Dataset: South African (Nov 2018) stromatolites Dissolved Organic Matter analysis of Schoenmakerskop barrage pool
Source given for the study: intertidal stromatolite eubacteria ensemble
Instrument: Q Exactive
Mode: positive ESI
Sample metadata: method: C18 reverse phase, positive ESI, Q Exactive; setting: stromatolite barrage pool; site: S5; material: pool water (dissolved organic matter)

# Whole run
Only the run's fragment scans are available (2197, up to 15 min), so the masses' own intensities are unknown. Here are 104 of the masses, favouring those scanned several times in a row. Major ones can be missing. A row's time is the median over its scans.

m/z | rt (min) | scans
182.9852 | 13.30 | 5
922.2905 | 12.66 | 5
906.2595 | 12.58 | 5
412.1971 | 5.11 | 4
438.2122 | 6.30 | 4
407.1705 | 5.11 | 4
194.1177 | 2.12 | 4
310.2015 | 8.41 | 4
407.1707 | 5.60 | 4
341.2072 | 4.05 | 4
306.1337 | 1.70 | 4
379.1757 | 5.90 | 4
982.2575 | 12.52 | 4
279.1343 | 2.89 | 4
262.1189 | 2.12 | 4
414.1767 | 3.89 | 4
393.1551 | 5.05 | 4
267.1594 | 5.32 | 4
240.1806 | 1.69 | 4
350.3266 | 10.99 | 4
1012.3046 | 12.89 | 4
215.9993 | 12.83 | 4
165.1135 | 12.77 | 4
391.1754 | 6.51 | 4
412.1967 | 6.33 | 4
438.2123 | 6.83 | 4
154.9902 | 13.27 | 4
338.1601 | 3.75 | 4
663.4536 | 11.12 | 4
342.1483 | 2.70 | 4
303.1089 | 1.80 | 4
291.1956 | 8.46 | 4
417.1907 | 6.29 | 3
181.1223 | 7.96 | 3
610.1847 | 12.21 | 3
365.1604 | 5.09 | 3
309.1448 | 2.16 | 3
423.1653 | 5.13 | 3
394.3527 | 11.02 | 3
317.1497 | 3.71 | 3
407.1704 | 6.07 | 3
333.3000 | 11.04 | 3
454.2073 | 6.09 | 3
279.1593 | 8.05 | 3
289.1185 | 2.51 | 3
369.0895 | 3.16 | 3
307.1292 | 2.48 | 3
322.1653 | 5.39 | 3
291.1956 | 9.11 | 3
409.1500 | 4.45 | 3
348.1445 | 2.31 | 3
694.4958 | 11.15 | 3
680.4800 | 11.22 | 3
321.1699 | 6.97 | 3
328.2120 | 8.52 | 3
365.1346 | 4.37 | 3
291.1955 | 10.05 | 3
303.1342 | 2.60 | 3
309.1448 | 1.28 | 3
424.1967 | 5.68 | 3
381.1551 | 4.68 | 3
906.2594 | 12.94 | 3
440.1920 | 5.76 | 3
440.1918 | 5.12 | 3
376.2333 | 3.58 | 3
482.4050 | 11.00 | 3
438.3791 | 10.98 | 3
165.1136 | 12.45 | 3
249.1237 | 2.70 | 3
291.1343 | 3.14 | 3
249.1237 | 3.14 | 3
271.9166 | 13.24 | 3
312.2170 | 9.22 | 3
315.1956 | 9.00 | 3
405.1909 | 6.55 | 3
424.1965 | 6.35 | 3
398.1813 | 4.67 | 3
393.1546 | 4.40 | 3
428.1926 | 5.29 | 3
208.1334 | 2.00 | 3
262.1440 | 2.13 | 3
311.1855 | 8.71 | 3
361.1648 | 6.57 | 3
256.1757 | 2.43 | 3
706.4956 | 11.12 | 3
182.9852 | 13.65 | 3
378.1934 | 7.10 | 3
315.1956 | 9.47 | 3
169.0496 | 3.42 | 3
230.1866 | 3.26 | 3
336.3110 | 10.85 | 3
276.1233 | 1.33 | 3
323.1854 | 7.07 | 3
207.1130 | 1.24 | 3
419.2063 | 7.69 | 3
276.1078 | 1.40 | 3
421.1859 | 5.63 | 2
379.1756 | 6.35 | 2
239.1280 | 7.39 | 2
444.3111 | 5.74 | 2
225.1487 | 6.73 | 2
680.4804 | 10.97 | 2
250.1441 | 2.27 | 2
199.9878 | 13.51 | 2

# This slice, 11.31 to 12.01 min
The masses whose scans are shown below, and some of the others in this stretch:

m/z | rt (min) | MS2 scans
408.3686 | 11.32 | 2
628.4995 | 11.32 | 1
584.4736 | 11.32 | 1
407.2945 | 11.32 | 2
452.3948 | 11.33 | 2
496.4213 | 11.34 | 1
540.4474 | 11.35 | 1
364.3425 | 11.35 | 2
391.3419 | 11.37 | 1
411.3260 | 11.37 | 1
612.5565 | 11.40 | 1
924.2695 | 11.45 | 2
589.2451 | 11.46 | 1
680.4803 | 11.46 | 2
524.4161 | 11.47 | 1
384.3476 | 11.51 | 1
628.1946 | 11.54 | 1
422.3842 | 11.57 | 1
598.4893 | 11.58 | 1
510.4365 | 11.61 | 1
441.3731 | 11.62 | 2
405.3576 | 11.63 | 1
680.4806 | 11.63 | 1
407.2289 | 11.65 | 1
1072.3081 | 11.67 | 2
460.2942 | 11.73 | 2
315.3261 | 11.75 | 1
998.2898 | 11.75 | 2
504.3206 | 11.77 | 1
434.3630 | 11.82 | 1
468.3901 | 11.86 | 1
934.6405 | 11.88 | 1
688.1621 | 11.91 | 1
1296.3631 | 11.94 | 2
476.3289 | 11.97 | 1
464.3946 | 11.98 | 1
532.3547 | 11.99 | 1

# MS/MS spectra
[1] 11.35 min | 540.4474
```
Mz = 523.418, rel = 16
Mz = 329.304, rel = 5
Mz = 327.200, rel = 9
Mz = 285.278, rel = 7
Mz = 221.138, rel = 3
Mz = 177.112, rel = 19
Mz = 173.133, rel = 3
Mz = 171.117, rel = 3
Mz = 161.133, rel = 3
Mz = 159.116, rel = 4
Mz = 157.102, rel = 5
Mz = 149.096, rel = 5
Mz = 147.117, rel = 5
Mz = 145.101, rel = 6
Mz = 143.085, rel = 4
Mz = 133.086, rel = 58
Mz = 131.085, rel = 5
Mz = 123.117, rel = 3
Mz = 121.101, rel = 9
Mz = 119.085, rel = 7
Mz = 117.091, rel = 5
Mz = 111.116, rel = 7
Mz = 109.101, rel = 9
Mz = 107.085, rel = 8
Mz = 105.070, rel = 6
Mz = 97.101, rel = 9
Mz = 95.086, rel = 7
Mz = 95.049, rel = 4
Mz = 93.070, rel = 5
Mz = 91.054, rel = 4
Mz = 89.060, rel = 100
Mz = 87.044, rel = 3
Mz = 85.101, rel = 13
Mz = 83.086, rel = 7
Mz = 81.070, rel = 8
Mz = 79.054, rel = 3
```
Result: Likely formula C28H58O8 ([M+NH4]+, ion C28H62NO8+). Confidence 0.93. Likely class: Organooxygen compounds.
Annotated peaks:
  m/z 327.200 C14H31O8+
  m/z 285.278 C18H37O2+
  m/z 159.116 C12H15+
  m/z 157.102 C12H13+
  m/z 149.096 C10H13O+
  m/z 147.117 C11H15+
  m/z 145.101 C11H13+
  m/z 131.085 C10H11+
  m/z 119.085 C9H11+
  m/z 117.091 C6H13O2+
  m/z 111.116 C8H15+
  m/z 109.101 C8H13+
  m/z 107.085 C8H11+
  m/z 105.070 C8H9+
  m/z 97.101 C7H13+
  m/z 95.086 C7H11+
  m/z 93.070 C7H9+
  m/z 85.101 C6H13+
  m/z 83.086 C6H11+
  m/z 81.070 C6H9+
Ranked candidates for C28H58O8 [M+NH4]+:
  CCCCCCCCCCCCCCOCCOCCOCCOCCOCCOCCOCCO: 52%
  none of these: 48%

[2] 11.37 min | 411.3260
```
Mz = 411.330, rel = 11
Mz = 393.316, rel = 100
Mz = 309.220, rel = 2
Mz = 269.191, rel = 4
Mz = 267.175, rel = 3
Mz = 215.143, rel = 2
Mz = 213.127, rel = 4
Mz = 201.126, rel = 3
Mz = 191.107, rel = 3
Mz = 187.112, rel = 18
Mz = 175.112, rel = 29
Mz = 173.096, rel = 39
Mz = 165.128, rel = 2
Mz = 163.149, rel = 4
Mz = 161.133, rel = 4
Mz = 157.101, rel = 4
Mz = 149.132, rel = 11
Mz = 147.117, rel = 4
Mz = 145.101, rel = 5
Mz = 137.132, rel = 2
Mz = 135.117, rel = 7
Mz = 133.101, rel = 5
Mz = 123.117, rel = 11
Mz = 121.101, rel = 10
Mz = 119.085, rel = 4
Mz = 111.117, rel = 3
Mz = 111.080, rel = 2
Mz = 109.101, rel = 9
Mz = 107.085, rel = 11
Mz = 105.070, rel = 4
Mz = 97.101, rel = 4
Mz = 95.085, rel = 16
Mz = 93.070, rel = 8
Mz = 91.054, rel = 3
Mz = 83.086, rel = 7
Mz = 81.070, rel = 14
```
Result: Ion formula C28H43O2+; adduct and structure open. Confidence 1.00. Likely class: Steroids and steroid derivatives.
Annotated peaks:
  m/z 411.330 precursor
  m/z 393.316 C28H41O+ loss of H2O
  m/z 187.112 C13H15O+
  m/z 175.112 C12H15O+
  m/z 173.096 C12H13O+
  m/z 149.132 C11H17+
  m/z 145.101 C11H13+
  m/z 135.117 C10H15+
  m/z 123.117 C9H15+
  m/z 119.085 C9H11+
  m/z 109.101 C8H13+
  m/z 107.085 C8H11+
  m/z 105.070 C8H9+
  m/z 97.101 C7H13+
  m/z 95.085 C7H11+
  m/z 93.070 C7H9+
  m/z 83.086 C6H11+
  m/z 81.070 C6H9+

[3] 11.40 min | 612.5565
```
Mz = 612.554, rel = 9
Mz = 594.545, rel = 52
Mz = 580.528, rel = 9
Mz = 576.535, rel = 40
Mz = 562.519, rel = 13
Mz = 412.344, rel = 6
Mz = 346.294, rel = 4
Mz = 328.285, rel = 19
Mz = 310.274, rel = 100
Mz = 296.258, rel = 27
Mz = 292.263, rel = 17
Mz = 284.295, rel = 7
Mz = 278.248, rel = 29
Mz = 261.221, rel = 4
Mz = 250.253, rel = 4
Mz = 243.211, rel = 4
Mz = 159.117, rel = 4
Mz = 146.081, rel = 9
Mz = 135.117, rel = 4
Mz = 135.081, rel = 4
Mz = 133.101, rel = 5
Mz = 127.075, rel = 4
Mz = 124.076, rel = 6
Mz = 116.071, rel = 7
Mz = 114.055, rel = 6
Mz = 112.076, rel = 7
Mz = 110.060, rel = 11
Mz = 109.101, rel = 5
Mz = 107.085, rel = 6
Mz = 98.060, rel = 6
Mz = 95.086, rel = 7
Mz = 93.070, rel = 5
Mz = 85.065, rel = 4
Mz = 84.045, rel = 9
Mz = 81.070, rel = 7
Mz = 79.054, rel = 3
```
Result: Likely formula C37H73NO5 ([M+H]+, ion C37H74NO5+). Confidence 0.99.
Annotated peaks:
  m/z 612.554 precursor
  m/z 594.545 C37H72NO4+ loss of H2O
  m/z 580.528 C36H70NO4+ loss of CH4O
  m/z 576.535 C37H70NO3+ loss of 2 H2O
  m/z 562.519 C36H68NO3+
  m/z 328.285 C19H38NO3+
  m/z 310.274 C19H36NO2+
  m/z 296.258 C18H34NO2+
  m/z 292.263 C19H34NO+
  m/z 284.295 C18H38NO+
  m/z 278.248 C18H32NO+
  m/z 250.253 C17H32N+
  m/z 146.081 C6H12NO3+
  m/z 135.081 C9H11O+
  m/z 124.076 C7H10NO+
  m/z 116.071 C5H10NO2+
  m/z 114.055 C5H8NO2+
  m/z 112.076 C6H10NO+
  m/z 110.060 C6H8NO+
  m/z 109.101 C8H13+
  m/z 107.085 C8H11+
  m/z 98.060 C5H8NO+
  m/z 95.086 C7H11+
  m/z 93.070 C7H9+
  m/z 85.065 C5H9O+
  m/z 84.045 C4H6NO+
  m/z 81.070 C6H9+

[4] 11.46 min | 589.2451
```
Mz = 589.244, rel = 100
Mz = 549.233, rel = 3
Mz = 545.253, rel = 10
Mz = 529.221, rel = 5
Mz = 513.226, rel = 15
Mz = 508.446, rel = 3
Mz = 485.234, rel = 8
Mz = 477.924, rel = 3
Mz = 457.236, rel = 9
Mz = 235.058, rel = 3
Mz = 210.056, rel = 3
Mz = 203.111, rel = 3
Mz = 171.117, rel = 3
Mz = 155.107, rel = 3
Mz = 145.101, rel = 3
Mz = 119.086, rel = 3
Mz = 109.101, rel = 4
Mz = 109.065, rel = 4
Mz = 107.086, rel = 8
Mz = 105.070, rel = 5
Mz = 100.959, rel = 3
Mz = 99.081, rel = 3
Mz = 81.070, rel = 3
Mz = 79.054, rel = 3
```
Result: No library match. No formula scored well. By mass alone: 171.117 C13H15+, 155.107 C9H15O2+, 145.101 C11H13+, 119.086 C9H11+, 109.101 C8H13+, 109.065 C7H9O+, 107.086 C8H11+, 105.070 C8H9+, 99.081 C6H11O+, 81.070 C6H9+, 79.054 C6H7+.

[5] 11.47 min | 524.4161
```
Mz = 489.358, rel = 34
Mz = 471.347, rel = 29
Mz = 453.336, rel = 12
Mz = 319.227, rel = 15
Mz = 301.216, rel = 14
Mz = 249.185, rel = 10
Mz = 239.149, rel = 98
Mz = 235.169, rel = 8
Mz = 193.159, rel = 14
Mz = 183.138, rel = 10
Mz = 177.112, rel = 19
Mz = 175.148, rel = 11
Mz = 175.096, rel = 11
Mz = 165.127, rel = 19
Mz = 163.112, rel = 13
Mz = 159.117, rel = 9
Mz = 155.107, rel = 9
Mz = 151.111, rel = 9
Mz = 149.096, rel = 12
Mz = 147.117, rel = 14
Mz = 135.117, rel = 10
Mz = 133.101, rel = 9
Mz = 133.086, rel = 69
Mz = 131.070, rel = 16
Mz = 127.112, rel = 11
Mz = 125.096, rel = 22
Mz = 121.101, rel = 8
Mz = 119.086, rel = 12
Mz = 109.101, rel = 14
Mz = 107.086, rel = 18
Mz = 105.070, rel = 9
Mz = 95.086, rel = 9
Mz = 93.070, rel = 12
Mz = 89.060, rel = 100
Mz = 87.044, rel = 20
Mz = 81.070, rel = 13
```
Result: Likely formula C27H54O8 ([M+NH4]+, ion C27H58NO8+). Confidence 0.92.
Annotated peaks:
  m/z 249.185 C16H25O2+
  m/z 239.149 C10H23O6+
  m/z 235.169 C15H23O2+
  m/z 193.159 C13H21O+
  m/z 183.138 C11H19O2+
  m/z 175.148 C13H19+
  m/z 175.096 C8H15O4+
  m/z 165.127 C11H17O+
  m/z 163.112 C11H15O+
  m/z 159.117 C12H15+
  m/z 155.107 C9H15O2+
  m/z 151.111 C10H15O+
  m/z 149.096 C10H13O+
  m/z 147.117 C11H15+
  m/z 135.117 C10H15+
  m/z 131.070 C6H11O3+
  m/z 127.112 C8H15O+
  m/z 125.096 C8H13O+
  m/z 119.086 C9H11+
  m/z 109.101 C8H13+
  m/z 107.086 C8H11+
  m/z 105.070 C8H9+
  m/z 95.086 C7H11+
  m/z 93.070 C7H9+
  m/z 87.044 C4H7O2+
  m/z 81.070 C6H9+

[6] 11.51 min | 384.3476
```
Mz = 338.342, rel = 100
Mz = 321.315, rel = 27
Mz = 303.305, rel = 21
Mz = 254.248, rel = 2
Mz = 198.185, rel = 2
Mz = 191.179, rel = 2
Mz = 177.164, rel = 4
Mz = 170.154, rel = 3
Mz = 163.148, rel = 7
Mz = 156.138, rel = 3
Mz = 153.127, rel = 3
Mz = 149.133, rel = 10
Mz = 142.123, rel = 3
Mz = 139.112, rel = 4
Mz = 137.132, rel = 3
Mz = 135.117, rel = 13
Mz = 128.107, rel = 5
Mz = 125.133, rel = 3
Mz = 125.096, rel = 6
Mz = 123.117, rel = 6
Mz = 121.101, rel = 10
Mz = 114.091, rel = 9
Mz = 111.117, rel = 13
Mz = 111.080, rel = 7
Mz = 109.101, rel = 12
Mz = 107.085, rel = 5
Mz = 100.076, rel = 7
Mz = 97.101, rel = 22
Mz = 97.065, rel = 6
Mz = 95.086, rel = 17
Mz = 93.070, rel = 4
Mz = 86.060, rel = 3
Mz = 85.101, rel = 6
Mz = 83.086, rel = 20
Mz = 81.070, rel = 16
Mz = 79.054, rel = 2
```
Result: Likely formula C23H45NO3 ([M+H]+, ion C23H46NO3+). Confidence 0.98.
Annotated peaks:
  m/z 338.342 C22H44NO+ loss of CH2O2
  m/z 321.315 C22H41O+ loss of CH5NO2
  m/z 303.305 C22H39+
  m/z 163.148 C12H19+
  m/z 149.133 C11H17+
  m/z 139.112 C9H15O+
  m/z 135.117 C10H15+
  m/z 128.107 C7H14NO+
  m/z 125.096 C8H13O+
  m/z 123.117 C9H15+
  m/z 114.091 C6H12NO+
  m/z 111.117 C8H15+
  m/z 111.080 C7H11O+
  m/z 109.101 C8H13+
  m/z 107.085 C8H11+
  m/z 100.076 C5H10NO+
  m/z 97.101 C7H13+
  m/z 97.065 C6H9O+
  m/z 95.086 C7H11+
  m/z 85.101 C6H13+
  m/z 83.086 C6H11+
  m/z 81.070 C6H9+
Ranked candidates for C23H45NO3 [M+H]+:
  23-amino-23-oxotricosanoic acid, NC(=O)CCCCCCCCCCCCCCCCCCCCCC(=O)O: 14%
  none of these: 86%

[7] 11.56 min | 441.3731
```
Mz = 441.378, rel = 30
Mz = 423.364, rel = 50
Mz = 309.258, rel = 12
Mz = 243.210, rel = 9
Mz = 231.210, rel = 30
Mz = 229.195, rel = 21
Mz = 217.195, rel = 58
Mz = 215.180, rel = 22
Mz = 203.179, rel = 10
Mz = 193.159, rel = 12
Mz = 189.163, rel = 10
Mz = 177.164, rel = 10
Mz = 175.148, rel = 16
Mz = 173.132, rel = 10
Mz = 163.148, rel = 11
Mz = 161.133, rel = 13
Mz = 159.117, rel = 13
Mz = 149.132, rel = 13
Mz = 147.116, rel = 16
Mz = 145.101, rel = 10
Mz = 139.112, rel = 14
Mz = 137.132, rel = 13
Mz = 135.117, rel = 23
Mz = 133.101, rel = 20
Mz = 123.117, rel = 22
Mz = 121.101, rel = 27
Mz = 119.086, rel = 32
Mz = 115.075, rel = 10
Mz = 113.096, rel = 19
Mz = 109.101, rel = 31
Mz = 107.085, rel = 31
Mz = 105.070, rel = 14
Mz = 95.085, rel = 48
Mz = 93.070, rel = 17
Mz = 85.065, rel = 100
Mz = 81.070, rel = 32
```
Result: Ion formula C30H49O2+; adduct and structure open. Confidence 1.00. Likely class: Prenol lipids.
Annotated peaks:
  m/z 441.378 precursor
  m/z 309.258 C23H33+
  m/z 243.210 C18H27+
  m/z 231.210 C17H27+
  m/z 229.195 C17H25+
  m/z 217.195 C16H25+
  m/z 215.180 C16H23+
  m/z 203.179 C15H23+
  m/z 193.159 C13H21O+
  m/z 189.163 C14H21+
  m/z 177.164 C13H21+
  m/z 175.148 C13H19+
  m/z 173.132 C13H17+
  m/z 163.148 C12H19+
  m/z 161.133 C12H17+
  m/z 159.117 C12H15+
  m/z 149.132 C11H17+
  m/z 147.116 C11H15+
  m/z 145.101 C11H13+
  m/z 139.112 C9H15O+
  m/z 137.132 C10H17+
  m/z 135.117 C10H15+
  m/z 123.117 C9H15+
  m/z 119.086 C9H11+
  m/z 115.075 C6H11O2+
  m/z 113.096 C7H13O+
  m/z 109.101 C8H13+
  m/z 107.085 C8H11+
  m/z 105.070 C8H9+
  m/z 95.085 C7H11+
  m/z 93.070 C7H9+
  m/z 85.065 C5H9O+
  m/z 81.070 C6H9+

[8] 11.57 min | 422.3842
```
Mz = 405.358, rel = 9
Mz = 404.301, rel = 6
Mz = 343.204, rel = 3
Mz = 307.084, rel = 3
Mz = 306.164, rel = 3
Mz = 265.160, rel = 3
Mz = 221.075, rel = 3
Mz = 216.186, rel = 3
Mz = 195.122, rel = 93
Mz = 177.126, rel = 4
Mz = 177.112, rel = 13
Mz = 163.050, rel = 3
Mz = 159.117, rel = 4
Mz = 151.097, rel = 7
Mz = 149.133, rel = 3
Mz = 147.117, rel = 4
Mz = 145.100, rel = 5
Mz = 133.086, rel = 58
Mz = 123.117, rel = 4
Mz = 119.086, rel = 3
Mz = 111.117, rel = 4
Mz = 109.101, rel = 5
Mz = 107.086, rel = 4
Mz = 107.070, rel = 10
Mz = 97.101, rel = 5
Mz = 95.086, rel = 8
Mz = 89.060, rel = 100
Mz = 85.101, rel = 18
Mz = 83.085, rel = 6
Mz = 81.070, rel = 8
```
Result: Likely formula C23H48O5 ([M+NH4]+, ion C23H52NO5+). Confidence 0.95. Likely class: Organooxygen compounds.
Annotated peaks:
  m/z 405.358 C23H49O5+ loss of NH3
  m/z 195.122 C8H19O5+
  m/z 159.117 C12H15+
  m/z 151.097 C6H15O4+
  m/z 147.117 C11H15+
  m/z 145.100 C11H13+
  m/z 123.117 C9H15+
  m/z 111.117 C8H15+
  m/z 109.101 C8H13+
  m/z 107.070 C4H11O3+
  m/z 97.101 C7H13+
  m/z 95.086 C7H11+
  m/z 85.101 C6H13+
  m/z 83.085 C6H11+
  m/z 81.070 C6H9+
Ranked candidates for C23H48O5 [M+NH4]+:
  2-[2-[2-(2-pentadecoxyethoxy)ethoxy]ethoxy]ethanol, CCCCCCCCCCCCCCCOCCOCCOCCOCCO: 52%
  none of these: 48%

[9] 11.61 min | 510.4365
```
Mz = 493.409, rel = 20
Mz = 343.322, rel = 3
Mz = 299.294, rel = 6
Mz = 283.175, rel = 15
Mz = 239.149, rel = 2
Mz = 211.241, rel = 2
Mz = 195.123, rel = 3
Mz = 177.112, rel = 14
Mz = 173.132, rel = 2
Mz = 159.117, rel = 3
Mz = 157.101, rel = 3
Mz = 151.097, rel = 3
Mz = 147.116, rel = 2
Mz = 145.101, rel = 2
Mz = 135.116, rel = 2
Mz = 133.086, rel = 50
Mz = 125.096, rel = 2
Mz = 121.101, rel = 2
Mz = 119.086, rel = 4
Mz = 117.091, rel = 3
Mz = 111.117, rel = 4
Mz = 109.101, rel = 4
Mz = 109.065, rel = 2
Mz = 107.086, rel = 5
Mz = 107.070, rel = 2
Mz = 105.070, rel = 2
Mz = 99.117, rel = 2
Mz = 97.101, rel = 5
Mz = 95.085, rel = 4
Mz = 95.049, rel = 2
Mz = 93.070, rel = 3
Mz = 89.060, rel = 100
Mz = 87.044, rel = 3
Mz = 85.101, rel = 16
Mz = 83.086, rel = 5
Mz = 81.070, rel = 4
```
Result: Likely formula C27H56O7 ([M+NH4]+, ion C27H60NO7+). Confidence 0.97.
Annotated peaks:
  m/z 493.409 C27H57O7+ loss of NH3
  m/z 283.175 C12H27O7+
  m/z 111.117 C8H15+
  m/z 107.086 C8H11+
  m/z 97.101 C7H13+
  m/z 85.101 C6H13+
  m/z 83.086 C6H11+
Ranked candidates for C27H56O7 [M+NH4]+:
  CCCCCCCCCCCCCCCOCCOCCOCCOCCOCCOCCO: 50%
  none of these: 50%

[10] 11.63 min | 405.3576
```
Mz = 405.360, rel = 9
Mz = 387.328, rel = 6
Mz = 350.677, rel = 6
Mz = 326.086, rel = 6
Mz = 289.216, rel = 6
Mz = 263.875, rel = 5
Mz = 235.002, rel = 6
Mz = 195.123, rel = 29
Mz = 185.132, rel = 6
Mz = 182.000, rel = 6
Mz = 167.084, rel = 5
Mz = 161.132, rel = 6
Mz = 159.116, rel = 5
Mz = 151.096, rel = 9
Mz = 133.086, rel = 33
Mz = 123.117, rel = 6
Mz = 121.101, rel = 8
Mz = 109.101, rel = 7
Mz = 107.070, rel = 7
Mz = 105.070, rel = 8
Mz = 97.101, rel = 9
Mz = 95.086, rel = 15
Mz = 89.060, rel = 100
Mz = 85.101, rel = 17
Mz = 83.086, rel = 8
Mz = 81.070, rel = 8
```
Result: Appears at about the same time as scan 8, and the two masses fit one molecule, C23H48O5, as [M+NH4]+ there and [M+H]+ here. [M+H]+ of C23H48O5; a weak lead is 2-[2-[2-(2-pentadecoxyethoxy)ethoxy]ethoxy]ethanol, CCCCCCCCCCCCCCCOCCOCCOCCOCCO or something close to it. Confidence 0.66. Likely class: Organooxygen compounds.
Annotated peaks:
  m/z 405.360 precursor
  m/z 195.123 C8H19O5+
  m/z 161.132 C12H17+
  m/z 159.116 C12H15+
  m/z 151.096 C6H15O4+
  m/z 123.117 C9H15+
  m/z 109.101 C8H13+
  m/z 107.070 C4H11O3+
  m/z 105.070 C8H9+
  m/z 97.101 C7H13+
  m/z 95.086 C7H11+
  m/z 85.101 C6H13+
  m/z 83.086 C6H11+
  m/z 81.070 C6H9+

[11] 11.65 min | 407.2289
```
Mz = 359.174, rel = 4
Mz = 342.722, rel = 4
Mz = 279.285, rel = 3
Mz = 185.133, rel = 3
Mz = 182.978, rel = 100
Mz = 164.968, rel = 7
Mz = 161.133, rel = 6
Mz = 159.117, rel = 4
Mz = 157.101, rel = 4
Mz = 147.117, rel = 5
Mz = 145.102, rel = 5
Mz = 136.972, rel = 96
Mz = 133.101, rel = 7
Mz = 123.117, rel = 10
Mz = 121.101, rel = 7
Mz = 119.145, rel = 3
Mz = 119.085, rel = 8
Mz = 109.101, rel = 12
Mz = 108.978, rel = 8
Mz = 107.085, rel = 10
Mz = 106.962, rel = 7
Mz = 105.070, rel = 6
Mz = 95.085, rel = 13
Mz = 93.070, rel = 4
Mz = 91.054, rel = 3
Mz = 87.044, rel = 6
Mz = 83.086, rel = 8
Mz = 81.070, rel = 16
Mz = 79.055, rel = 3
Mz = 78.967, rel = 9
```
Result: Likely formula C20H38O4S2 ([M+H]+, ion C20H39O4S2+). Confidence 0.95.
Annotated peaks:
  m/z 182.978 C4H7O4S2+
  m/z 164.968 C4H5O3S2+
  m/z 161.133 C12H17+
  m/z 159.117 C12H15+
  m/z 157.101 C12H13+
  m/z 147.117 C11H15+
  m/z 145.102 C11H13+
  m/z 136.972 C3H5O2S2+
  m/z 123.117 C9H15+
  m/z 119.085 C9H11+
  m/z 109.101 C8H13+
  m/z 108.978 C2H5OS2+
  m/z 107.085 C8H11+
  m/z 106.962 C2H3OS2+
  m/z 105.070 C8H9+
  m/z 95.085 C7H11+
  m/z 93.070 C7H9+
  m/z 87.044 C4H7O2+
  m/z 83.086 C6H11+
  m/z 81.070 C6H9+
  m/z 78.967 CH3S2+

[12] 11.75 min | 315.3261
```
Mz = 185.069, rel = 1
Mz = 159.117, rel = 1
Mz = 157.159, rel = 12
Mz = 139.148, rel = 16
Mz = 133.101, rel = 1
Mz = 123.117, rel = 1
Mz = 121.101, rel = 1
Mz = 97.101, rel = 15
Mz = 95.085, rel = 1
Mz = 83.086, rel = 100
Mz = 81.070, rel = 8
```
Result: Likely formula C20H42O2 ([M+H]+, ion C20H43O2+). Confidence 0.78.
Annotated peaks:
  m/z 157.159 C10H21O+
  m/z 139.148 C10H19+
  m/z 97.101 C7H13+
  m/z 83.086 C6H11+
  m/z 81.070 C6H9+

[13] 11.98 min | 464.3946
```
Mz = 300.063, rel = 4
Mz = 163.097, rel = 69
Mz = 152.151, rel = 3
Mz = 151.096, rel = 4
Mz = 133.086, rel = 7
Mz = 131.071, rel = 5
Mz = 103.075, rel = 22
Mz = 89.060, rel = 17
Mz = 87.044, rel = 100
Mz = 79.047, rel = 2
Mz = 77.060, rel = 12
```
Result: Best ion formula, uncertain: C25H54NO6+. Confidence 0.69.
Annotated peaks:
  m/z 163.097 C7H15O4+
  m/z 131.071 C6H11O3+
  m/z 103.075 C5H11O2+
  m/z 87.044 C4H7O2+
  m/z 77.060 C3H9O2+

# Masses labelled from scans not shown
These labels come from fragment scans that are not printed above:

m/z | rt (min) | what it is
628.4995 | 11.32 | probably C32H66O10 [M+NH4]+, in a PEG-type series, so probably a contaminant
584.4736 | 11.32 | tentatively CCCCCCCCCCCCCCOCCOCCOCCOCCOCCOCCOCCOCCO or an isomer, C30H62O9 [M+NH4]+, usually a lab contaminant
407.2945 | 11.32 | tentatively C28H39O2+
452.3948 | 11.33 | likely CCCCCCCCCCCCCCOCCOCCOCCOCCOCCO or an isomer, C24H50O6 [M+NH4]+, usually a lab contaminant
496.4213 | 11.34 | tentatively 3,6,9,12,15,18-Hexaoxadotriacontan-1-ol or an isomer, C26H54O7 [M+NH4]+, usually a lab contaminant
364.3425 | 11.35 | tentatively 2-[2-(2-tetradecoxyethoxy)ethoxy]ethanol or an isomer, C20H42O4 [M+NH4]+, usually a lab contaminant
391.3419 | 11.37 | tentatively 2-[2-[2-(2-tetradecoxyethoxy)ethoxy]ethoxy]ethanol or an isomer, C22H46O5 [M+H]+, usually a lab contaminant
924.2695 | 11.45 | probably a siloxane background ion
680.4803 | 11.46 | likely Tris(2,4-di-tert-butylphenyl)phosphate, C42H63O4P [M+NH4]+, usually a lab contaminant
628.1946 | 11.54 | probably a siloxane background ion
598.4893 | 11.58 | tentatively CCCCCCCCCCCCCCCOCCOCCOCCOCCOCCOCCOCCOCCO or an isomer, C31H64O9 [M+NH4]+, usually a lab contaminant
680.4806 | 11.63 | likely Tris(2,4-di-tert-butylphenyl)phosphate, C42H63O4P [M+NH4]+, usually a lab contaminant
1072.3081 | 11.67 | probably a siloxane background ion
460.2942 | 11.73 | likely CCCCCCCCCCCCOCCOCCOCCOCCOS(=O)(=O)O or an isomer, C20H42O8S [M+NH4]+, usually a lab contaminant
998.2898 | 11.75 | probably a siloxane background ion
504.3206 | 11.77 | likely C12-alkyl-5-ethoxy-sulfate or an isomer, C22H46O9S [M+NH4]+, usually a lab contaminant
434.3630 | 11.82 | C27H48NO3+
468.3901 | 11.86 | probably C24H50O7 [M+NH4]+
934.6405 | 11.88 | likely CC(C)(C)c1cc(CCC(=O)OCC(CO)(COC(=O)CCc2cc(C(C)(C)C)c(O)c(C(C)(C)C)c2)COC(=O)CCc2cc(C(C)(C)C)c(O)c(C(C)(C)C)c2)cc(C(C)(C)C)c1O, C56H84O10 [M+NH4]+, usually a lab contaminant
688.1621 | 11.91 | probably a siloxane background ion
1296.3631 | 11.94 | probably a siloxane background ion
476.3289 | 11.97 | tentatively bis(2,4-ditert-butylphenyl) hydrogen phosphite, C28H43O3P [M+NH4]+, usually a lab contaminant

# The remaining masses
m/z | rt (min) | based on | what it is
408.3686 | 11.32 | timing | probably [M+NH4]+ of the molecule that gives 391.3419 (C22H46O5), usually a lab contaminant
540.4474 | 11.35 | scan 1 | probably C28H58O8 [M+NH4]+, in a PEG-type series, so probably a contaminant
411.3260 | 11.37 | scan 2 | C28H43O2+
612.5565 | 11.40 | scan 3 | probably C37H73NO5 [M+H]+
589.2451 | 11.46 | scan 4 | unassigned
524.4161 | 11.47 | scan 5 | probably C27H54O8 [M+NH4]+
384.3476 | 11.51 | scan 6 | probably C23H45NO3 [M+H]+
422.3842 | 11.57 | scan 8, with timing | probably [M+NH4]+ of the molecule that gives 405.3576 (C23H48O5), usually a lab contaminant
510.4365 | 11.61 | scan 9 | probably C27H56O7 [M+NH4]+
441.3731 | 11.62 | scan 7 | C30H49O2+
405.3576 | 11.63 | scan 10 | tentatively 2-[2-[2-(2-pentadecoxyethoxy)ethoxy]ethoxy]ethanol or an isomer, C23H48O5 [M+H]+, usually a lab contaminant
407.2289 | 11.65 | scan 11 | probably C20H38O4S2 [M+H]+
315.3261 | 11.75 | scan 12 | probably C20H42O2 [M+H]+
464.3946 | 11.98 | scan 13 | tentatively C25H54NO6+
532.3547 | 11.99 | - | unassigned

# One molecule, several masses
- At 11.37 min, 2 masses probably come from one molecule, tentatively 2-[2-[2-(2-tetradecoxyethoxy)ethoxy]ethoxy]ethanol or an isomer (C22H46O5), usually a lab contaminant: 391.3419 [M+H]+ and 408.3686 [M+NH4]+.
- At 11.63 min, 2 masses probably come from one molecule, tentatively 2-[2-[2-(2-pentadecoxyethoxy)ethoxy]ethoxy]ethanol or an isomer (C23H48O5), usually a lab contaminant: 405.3576 [M+H]+ and 422.3842 [M+NH4]+.